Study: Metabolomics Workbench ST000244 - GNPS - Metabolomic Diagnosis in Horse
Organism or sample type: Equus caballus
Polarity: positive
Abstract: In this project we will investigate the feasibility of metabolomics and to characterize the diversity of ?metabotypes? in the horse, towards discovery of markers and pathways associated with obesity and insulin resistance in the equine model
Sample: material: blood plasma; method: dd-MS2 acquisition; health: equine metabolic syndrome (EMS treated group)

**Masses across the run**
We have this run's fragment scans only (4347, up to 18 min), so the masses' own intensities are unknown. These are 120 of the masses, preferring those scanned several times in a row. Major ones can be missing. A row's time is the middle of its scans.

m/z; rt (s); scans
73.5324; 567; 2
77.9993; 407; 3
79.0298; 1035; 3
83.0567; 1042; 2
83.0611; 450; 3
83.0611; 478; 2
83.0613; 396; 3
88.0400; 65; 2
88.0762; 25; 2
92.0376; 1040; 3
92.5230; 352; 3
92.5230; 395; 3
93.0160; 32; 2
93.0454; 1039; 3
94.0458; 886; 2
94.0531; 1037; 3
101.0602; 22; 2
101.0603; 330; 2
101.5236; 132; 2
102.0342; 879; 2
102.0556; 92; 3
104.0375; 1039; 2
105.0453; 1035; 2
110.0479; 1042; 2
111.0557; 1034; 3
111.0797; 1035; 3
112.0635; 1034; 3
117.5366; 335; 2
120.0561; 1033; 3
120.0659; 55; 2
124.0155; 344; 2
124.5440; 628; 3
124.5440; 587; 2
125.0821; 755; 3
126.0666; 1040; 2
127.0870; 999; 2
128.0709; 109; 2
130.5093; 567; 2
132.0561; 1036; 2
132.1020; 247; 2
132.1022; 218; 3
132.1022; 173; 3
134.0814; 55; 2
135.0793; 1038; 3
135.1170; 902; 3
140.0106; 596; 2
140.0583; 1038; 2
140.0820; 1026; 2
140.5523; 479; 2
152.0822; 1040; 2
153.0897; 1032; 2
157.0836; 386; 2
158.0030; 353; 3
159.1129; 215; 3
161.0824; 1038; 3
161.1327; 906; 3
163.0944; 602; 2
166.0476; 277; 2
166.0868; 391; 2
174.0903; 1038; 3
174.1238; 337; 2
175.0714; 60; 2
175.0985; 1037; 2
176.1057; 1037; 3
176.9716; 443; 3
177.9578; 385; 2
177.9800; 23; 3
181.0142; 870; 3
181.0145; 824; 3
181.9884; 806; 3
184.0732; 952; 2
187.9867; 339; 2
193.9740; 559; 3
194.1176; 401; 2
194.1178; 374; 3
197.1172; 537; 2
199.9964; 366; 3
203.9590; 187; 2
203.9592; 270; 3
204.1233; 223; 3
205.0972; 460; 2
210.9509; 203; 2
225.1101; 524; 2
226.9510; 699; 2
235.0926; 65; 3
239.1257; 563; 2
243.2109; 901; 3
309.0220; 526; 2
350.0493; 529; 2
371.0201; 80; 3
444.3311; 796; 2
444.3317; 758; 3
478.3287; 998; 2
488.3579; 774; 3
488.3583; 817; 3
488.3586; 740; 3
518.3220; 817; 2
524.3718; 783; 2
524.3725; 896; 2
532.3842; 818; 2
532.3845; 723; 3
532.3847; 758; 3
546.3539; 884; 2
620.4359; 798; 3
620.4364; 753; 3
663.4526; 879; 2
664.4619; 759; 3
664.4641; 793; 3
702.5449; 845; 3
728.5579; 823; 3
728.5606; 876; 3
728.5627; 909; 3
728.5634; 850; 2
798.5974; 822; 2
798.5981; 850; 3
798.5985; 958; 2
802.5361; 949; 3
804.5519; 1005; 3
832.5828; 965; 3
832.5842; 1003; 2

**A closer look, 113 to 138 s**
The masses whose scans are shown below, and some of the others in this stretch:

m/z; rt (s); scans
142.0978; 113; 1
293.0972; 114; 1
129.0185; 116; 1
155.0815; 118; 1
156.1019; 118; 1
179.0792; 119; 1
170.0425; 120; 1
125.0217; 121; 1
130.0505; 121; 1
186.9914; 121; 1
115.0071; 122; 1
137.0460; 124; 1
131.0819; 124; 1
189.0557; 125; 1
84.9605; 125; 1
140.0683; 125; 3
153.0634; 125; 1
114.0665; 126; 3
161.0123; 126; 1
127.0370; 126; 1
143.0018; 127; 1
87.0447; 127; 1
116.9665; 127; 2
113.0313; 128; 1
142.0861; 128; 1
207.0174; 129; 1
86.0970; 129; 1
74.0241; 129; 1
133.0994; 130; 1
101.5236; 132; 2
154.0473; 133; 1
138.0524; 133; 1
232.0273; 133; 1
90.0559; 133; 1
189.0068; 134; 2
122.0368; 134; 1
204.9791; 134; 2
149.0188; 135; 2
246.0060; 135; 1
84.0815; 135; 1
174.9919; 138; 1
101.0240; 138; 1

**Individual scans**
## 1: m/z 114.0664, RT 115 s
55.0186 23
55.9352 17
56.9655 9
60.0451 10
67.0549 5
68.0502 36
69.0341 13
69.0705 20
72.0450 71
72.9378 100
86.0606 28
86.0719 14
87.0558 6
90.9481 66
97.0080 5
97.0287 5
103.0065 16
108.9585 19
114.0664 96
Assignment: Ion formula probably C4H8N3O+. This scan alone may not settle the call.

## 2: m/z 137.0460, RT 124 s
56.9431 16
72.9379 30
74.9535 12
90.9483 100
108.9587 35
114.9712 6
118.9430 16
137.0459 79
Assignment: Ion formula probably C5H5N4O+. Much of the strong signal is not assigned to this ion.

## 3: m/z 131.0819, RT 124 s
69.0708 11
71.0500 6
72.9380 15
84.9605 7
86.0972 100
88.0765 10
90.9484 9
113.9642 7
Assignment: Ion formula probably C5H11N2O2+. Another ion of the same compound would help confirm this. Much of the strong signal is not assigned to this ion.

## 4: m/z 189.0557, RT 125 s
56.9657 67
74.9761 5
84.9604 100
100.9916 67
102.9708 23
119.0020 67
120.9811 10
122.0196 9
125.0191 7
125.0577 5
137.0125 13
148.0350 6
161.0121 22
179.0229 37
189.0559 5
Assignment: Probably not a sample metabolite as such: calcium adduct ion, CaC8H14ONa+. Estimated probability 0.74.

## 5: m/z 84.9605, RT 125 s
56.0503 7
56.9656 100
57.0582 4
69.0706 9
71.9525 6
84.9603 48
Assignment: Precursor loses CO to 56.9656.

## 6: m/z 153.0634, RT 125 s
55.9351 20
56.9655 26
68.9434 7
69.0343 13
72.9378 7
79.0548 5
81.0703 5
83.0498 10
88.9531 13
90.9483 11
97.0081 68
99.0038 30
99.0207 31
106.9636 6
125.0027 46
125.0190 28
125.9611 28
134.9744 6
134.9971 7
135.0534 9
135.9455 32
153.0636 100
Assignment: Precursor loses H2O to 135.0534. Small ions: 69.0343 C4H5O+.

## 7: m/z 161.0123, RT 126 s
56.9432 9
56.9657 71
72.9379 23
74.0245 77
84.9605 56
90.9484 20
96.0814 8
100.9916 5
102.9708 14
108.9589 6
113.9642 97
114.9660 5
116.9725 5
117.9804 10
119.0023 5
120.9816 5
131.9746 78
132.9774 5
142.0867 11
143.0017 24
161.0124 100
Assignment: Precursor loses H2O to 143.0017. Small ions: 74.0245 C2H4NO2+.

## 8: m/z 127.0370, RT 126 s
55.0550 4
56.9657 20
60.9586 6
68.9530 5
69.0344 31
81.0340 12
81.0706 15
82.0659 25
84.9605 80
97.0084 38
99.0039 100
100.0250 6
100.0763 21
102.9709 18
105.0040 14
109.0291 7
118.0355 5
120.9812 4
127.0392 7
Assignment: Ion formula probably C4H8NaO3+. Another ion of the same compound would help confirm this. Much of the strong signal is not assigned to this ion.

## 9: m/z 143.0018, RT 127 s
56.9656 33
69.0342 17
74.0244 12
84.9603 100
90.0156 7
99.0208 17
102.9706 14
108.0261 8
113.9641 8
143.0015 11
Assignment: Likely inorganic or metal-containing ion. Estimated probability 0.80.

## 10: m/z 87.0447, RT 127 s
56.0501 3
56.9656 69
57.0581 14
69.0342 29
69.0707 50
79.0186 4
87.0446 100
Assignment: Ion formula probably C4H7O2+. Another ion of the same compound would help confirm this.

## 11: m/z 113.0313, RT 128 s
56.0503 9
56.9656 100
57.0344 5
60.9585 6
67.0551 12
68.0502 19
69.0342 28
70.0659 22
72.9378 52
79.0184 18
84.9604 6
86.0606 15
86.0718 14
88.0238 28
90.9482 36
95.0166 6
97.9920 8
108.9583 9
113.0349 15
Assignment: Small ions: 68.0502 C4H6N+, 67.0551 C5H7+.

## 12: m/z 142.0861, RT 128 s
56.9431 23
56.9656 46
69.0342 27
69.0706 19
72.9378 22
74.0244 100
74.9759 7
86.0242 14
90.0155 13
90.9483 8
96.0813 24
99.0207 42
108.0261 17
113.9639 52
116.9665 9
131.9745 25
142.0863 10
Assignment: Fragment formulas: 74.0244 C2H4NO2+, 69.0342 C4H5O+. C7H12NO2+; most likely C7H11NO2 as [M+H]+. No structure assigned. Much of the strong signal is not assigned to this ion.

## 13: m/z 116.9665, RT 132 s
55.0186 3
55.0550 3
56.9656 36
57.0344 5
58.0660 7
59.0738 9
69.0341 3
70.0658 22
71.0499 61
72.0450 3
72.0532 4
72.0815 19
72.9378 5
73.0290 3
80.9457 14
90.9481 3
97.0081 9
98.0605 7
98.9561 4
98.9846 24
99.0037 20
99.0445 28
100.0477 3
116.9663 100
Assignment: Precursor loses 2 H2O to 80.9457.

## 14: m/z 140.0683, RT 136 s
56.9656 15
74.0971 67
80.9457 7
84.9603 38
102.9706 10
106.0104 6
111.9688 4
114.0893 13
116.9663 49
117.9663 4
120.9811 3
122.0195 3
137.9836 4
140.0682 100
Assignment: Ion formula probably C5H11NNaO2+. Another ion of the same compound would help confirm this. Much of the strong signal is not assigned to this ion.

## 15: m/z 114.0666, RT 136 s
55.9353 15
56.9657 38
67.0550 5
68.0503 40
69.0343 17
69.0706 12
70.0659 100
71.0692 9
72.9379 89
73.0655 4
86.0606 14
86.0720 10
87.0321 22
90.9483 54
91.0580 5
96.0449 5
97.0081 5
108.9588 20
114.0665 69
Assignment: Ion formula probably C4H8N3O+. This spectrum alone may not be enough to confirm it.

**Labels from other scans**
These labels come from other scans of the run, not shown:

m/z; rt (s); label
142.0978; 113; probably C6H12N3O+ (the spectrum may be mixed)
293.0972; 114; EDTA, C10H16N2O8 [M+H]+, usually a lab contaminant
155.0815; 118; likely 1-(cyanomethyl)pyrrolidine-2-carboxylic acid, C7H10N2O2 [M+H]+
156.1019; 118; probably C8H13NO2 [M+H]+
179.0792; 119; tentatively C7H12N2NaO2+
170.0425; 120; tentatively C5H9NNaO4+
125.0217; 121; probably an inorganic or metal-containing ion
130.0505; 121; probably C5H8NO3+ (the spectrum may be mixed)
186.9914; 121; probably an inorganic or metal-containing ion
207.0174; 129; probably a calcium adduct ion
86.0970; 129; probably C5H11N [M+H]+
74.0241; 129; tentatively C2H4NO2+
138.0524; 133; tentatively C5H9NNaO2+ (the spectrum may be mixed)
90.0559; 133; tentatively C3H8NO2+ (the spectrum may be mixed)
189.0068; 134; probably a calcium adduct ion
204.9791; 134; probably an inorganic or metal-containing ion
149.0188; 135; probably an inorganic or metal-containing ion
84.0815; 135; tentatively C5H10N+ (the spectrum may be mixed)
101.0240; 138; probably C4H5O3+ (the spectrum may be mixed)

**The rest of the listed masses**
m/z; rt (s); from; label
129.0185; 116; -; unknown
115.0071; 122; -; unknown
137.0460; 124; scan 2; tentatively C5H5N4O+ (the spectrum may be mixed)
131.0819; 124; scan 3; tentatively C5H11N2O2+ (the spectrum may be mixed)
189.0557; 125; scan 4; probably a calcium adduct ion
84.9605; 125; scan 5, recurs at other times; unknown (perhaps background, or a peak's tail)
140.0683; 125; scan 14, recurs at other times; tentatively C5H11NNaO2+ (the spectrum may be mixed) (perhaps background, or a peak's tail)
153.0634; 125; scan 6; unknown
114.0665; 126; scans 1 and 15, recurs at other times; tentatively C4H8N3O+ (perhaps background, or a peak's tail)
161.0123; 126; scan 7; unknown
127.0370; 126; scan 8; tentatively C4H8NaO3+ (the spectrum may be mixed)
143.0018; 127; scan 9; probably an inorganic or metal-containing ion
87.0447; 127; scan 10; tentatively C4H7O2+
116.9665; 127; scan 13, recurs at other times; unknown (perhaps background, or a peak's tail)
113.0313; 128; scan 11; unknown
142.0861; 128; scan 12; probably C7H11NO2 [M+H]+ (the spectrum may be mixed)
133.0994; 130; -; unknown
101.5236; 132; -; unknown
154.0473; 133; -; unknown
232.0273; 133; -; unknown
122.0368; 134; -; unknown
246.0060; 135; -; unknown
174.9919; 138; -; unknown